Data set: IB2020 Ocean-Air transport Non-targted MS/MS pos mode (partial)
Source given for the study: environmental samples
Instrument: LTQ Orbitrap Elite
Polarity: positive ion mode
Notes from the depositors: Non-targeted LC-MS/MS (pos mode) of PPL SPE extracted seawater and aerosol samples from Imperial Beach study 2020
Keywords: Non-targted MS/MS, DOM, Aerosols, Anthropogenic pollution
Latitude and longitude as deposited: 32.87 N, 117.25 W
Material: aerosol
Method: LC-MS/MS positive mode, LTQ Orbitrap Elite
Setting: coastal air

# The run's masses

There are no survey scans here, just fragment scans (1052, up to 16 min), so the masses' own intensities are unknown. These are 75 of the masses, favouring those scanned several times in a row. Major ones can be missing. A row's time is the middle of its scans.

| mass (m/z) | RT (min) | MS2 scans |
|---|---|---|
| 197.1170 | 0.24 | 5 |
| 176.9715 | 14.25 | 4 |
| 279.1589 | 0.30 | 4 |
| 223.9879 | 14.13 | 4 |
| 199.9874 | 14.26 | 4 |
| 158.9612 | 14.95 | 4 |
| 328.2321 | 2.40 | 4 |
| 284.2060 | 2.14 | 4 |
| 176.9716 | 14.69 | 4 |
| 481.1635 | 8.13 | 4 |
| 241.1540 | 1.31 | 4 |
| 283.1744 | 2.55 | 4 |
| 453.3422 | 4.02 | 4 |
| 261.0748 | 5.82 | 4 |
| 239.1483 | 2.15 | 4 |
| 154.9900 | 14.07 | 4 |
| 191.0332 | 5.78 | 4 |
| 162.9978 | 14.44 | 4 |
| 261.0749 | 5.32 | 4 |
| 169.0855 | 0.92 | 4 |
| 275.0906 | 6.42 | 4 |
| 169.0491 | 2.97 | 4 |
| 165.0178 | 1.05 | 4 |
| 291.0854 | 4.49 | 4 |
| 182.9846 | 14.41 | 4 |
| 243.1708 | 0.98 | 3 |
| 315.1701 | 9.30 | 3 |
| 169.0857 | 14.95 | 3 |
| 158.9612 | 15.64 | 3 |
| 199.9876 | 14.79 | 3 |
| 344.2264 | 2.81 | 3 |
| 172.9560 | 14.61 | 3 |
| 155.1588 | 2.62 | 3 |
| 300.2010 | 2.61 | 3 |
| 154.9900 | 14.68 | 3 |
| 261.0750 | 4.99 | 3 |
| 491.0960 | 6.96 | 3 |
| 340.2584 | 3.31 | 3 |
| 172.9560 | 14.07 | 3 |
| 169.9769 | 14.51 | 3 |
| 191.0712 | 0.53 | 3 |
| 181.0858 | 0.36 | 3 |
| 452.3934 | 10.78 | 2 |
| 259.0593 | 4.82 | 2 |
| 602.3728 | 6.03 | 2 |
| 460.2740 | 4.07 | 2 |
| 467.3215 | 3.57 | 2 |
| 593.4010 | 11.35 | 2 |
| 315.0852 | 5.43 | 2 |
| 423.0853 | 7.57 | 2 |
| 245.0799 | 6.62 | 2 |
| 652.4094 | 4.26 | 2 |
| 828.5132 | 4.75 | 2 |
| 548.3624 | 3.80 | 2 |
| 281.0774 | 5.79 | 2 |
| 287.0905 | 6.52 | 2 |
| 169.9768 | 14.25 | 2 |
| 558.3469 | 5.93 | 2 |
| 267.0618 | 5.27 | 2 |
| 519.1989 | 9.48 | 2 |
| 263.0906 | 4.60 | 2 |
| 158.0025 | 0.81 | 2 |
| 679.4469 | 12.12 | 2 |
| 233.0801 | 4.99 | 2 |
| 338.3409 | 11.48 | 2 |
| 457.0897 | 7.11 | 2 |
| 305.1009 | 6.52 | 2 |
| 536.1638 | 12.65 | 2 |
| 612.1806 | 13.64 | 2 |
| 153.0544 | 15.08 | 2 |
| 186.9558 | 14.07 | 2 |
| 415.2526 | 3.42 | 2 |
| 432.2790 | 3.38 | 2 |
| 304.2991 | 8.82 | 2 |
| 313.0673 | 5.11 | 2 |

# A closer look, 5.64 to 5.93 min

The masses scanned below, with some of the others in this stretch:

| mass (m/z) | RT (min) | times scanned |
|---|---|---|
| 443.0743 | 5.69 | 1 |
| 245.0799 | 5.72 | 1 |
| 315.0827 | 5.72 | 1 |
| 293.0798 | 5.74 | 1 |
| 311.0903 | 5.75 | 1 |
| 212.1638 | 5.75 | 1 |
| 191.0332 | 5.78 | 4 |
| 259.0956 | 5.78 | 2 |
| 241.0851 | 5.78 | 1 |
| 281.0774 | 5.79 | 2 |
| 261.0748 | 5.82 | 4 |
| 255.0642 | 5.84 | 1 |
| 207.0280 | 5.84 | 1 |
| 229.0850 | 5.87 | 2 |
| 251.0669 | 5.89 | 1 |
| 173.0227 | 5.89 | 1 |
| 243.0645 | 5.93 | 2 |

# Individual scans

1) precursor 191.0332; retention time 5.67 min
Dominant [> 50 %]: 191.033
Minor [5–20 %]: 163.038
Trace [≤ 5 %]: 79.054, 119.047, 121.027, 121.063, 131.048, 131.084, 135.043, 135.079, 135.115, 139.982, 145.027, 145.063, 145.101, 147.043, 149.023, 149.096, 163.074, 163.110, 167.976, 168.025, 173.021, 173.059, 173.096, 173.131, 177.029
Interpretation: Ion C10H7O4+, likely [M+H]+ of C10H6O4; structure open.

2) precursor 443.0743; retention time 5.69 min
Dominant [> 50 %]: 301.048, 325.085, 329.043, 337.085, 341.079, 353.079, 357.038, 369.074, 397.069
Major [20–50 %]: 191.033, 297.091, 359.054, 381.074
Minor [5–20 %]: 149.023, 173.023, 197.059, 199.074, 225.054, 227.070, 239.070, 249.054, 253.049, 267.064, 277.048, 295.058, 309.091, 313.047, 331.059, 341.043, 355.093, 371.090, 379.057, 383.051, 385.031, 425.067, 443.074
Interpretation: Ion C25H15O8+, likely [M+H]+ of C25H14O8; structure open.
Fragment ions:
  m/z 443.074 precursor
  m/z 397.069 C24H13O6+ (CH2O2 lost)
  m/z 381.074 C24H13O5+ (CH2O3 lost)
  m/z 371.090 C23H15O5+ (C2O3 lost)
  m/z 369.074 C23H13O5+ (C2H2O3 lost)
  m/z 359.054 C21H11O6+ (C4H4O2 lost)
  m/z 353.079 C23H13O4+ (C2H2O4 lost)
  m/z 341.079 C22H13O4+
  m/z 337.085 C23H13O3+
  m/z 331.059 C20H11O5+
  m/z 325.085 C22H13O3+
  m/z 309.091 C22H13O2+
  m/z 297.091 C21H13O2+
  m/z 295.058 C17H11O5+
  m/z 277.048 C17H9O4+
  m/z 253.049 C15H9O4+
  m/z 249.054 C16H9O3+
  m/z 225.054 C14H9O3+
  m/z 197.059 C13H9O2+
  m/z 191.033 C10H7O4+
  m/z 149.023 C8H5O3+

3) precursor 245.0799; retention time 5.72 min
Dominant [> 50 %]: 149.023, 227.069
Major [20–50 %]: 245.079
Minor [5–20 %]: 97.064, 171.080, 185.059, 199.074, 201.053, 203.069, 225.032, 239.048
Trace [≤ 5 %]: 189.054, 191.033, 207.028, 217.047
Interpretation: Ion C14H13O4+, likely [M+H]+ of C14H12O4; structure open.
Fragment ions:
  m/z 245.079 precursor
  m/z 227.069 C14H11O3+ (H2O lost)
  m/z 203.069 C12H11O3+ (C2H2O lost)
  m/z 201.053 C12H9O3+ (C2H4O lost)
  m/z 199.074 C13H11O2+ (CH2O2 lost)
  m/z 191.033 C10H7O4+ (C4H6 lost)
  m/z 189.054 C11H9O3+ (C3H4O lost)
  m/z 185.059 C12H9O2+ (C2H4O2 lost)
  m/z 171.080 C12H11O+ (C2H2O3 lost)
  m/z 149.023 C8H5O3+ (C6H8O lost)
  m/z 97.064 C6H9O+

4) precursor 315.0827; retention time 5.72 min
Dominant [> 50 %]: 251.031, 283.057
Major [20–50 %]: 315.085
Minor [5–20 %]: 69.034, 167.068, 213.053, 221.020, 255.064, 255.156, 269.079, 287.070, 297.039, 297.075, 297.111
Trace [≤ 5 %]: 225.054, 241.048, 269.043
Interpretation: Ion C15H16NaO6+, likely [M+Na]+ of C15H16O6; structure open.
Fragment ions:
  m/z 315.085 precursor
  m/z 283.057 C14H12NaO5+ (CH4O lost)
  m/z 255.064 C15H11O4+
  m/z 241.048 C14H9O4+
  m/z 225.054 C14H9O3+
  m/z 213.053 C13H9O3+
  m/z 167.068 C7H12NaO3+
  m/z 69.034 C4H5O+

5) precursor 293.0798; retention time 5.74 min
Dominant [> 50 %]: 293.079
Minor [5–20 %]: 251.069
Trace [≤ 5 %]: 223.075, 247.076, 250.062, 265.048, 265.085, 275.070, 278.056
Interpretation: The ion is C18H13O4+.
Fragment ions:
  m/z 293.079 precursor
  m/z 278.056 C17H10O4+•
  m/z 265.085 C17H13O3+ (CO lost)
  m/z 265.048 C16H9O4+ (C2H4 lost)
  m/z 251.069 C16H11O3+ (C2H2O lost)
  m/z 223.075 C15H11O2+ (C3H2O2 lost)

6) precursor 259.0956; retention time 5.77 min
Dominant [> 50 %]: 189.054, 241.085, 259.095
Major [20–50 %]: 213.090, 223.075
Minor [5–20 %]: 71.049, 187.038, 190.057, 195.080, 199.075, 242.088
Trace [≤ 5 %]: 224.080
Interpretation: Ion C15H15O4+, likely [M+H]+ of C15H14O4; structure open.
Fragment ions:
  m/z 259.095 precursor
  m/z 241.085 C15H13O3+ (H2O lost)
  m/z 223.075 C15H11O2+ (2 H2O lost)
  m/z 213.090 C14H13O2+ (CH2O2 lost)
  m/z 199.075 C13H11O2+ (C2H4O2 lost)
  m/z 195.080 C14H11O+ (CH2O2 + H2O lost)
  m/z 189.054 C11H9O3+ (C4H6O lost)
  m/z 187.038 C11H7O3+ (C4H8O lost)
  m/z 71.049 C4H7O+

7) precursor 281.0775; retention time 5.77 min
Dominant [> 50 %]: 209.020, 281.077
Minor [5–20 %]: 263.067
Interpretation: Appears at about the same time as scan 6, and the two masses fit one molecule, C15H14O4, as [M+H]+ there and [M+Na]+ here. That would make the ion C15H14NaO4+.
Fragment ions:
  m/z 281.077 precursor
  m/z 263.067 C15H12NaO3+ (H2O lost)
  m/z 209.020 C11H6NaO3+ (C4H8O lost)

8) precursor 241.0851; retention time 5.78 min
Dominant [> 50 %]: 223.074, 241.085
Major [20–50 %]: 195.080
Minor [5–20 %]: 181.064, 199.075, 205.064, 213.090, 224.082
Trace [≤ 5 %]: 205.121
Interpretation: Comes out with scan 6, and together they fit one molecule, C15H14O4, as [M+H]+ there and [M+H-H2O]+ here. The ion is then C15H13O3+.
Fragment ions:
  m/z 241.085 precursor
  m/z 223.074 C15H11O2+ (H2O lost)
  m/z 213.090 C14H13O2+ (CO lost)
  m/z 205.064 C15H9O+ (2 H2O lost)
  m/z 195.080 C14H11O+ (CH2O2 lost)

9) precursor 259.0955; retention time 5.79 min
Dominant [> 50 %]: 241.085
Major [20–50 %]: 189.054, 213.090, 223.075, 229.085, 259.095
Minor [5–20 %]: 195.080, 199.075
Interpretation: Ion C15H15O4+, likely [M+H]+ of C15H14O4; structure open.
Fragment ions:
  m/z 259.095 precursor
  m/z 241.085 C15H13O3+ (H2O lost)
  m/z 229.085 C14H13O3+ (CH2O lost)
  m/z 223.075 C15H11O2+ (2 H2O lost)
  m/z 213.090 C14H13O2+ (CH2O2 lost)
  m/z 199.075 C13H11O2+ (C2H4O2 lost)
  m/z 195.080 C14H11O+ (CH2O2 + H2O lost)
  m/z 189.054 C11H9O3+ (C4H6O lost)

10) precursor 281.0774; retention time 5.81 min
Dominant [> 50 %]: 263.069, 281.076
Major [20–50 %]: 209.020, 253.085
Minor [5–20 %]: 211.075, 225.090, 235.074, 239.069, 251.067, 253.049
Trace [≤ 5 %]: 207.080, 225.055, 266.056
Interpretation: Comes out with scan 6, and together they fit one molecule, C15H14O4, as [M+H]+ there and [M+Na]+ here. That would make the ion C15H14NaO4+.

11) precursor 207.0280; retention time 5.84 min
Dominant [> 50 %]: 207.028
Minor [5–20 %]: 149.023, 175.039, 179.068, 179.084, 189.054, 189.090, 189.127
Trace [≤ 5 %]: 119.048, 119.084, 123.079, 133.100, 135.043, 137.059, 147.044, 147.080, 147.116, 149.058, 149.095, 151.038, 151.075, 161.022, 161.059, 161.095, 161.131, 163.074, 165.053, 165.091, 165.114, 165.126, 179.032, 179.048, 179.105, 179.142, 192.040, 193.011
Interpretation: Best ion formula, uncertain: C10H7O5+. The call may need more than this one scan.

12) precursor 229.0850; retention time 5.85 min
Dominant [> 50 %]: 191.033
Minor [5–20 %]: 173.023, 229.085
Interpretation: Ion C14H13O3+, likely [M+H]+ of C14H12O3; structure open. Some main peaks are unassigned, so the spectrum may be mixed.

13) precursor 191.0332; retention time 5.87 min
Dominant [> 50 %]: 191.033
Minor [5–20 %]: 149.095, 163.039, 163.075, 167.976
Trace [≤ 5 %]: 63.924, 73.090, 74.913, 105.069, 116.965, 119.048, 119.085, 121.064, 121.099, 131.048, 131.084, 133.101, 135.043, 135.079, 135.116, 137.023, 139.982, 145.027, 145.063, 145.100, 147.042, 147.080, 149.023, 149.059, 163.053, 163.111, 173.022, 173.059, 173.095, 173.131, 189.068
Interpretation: Ion C10H7O4+, likely [M+H]+ of C10H6O4; structure open.

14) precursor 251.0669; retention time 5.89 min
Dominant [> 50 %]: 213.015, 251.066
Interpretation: Comes out with scan 12, and together they fit one molecule, C14H12O3, as [M+H]+ there and [M+Na]+ here. So this ion is probably C14H12NaO3+.

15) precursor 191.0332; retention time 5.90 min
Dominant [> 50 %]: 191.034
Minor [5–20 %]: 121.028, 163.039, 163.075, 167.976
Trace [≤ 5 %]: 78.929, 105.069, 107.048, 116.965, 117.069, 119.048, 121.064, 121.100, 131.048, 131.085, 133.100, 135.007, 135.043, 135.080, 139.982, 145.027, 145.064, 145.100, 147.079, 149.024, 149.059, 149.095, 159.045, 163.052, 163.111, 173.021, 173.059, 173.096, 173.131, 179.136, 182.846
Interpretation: Ion C10H7O4+, likely [M+H]+ of C10H6O4; structure open.

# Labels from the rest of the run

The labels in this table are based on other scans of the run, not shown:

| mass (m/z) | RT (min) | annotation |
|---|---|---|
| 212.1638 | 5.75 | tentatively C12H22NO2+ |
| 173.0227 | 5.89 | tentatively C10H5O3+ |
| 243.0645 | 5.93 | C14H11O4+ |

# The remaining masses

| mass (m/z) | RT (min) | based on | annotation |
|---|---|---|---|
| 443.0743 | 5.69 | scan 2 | probably C25H14O8 [M+H]+ |
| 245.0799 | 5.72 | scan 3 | probably C14H12O4 [M+H]+ |
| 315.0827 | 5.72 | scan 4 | probably C15H16O6 [M+Na]+ |
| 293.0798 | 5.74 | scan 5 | C18H13O4+ |
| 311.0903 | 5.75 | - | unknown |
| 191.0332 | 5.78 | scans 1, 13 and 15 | probably C10H6O4 [M+H]+ |
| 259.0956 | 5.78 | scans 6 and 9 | probably C15H14O4 [M+H]+ |
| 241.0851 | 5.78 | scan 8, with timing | probably [M+H-H2O]+ of the molecule that gives 259.0956 (C15H14O4) |
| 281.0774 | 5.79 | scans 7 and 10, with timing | probably [M+Na]+ of the molecule that gives 259.0956 (C15H14O4) |
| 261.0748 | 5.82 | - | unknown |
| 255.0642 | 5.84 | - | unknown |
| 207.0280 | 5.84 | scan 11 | tentatively C10H7O5+ |
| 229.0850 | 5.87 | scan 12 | probably C14H12O3 [M+H]+ (the spectrum may be mixed) |
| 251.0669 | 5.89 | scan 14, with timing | probably [M+Na]+ of the molecule that gives 229.0850 (C14H12O3) |

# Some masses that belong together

- At 5.78 min, 3 masses probably come from one molecule, C15H14O4: 259.0956 [M+H]+, 281.0774 [M+Na]+ and 241.0851 [M+H-H2O]+.
- At 5.87 min, 2 masses probably come from one molecule, C14H12O3: 229.0850 [M+H]+ and 251.0669 [M+Na]+.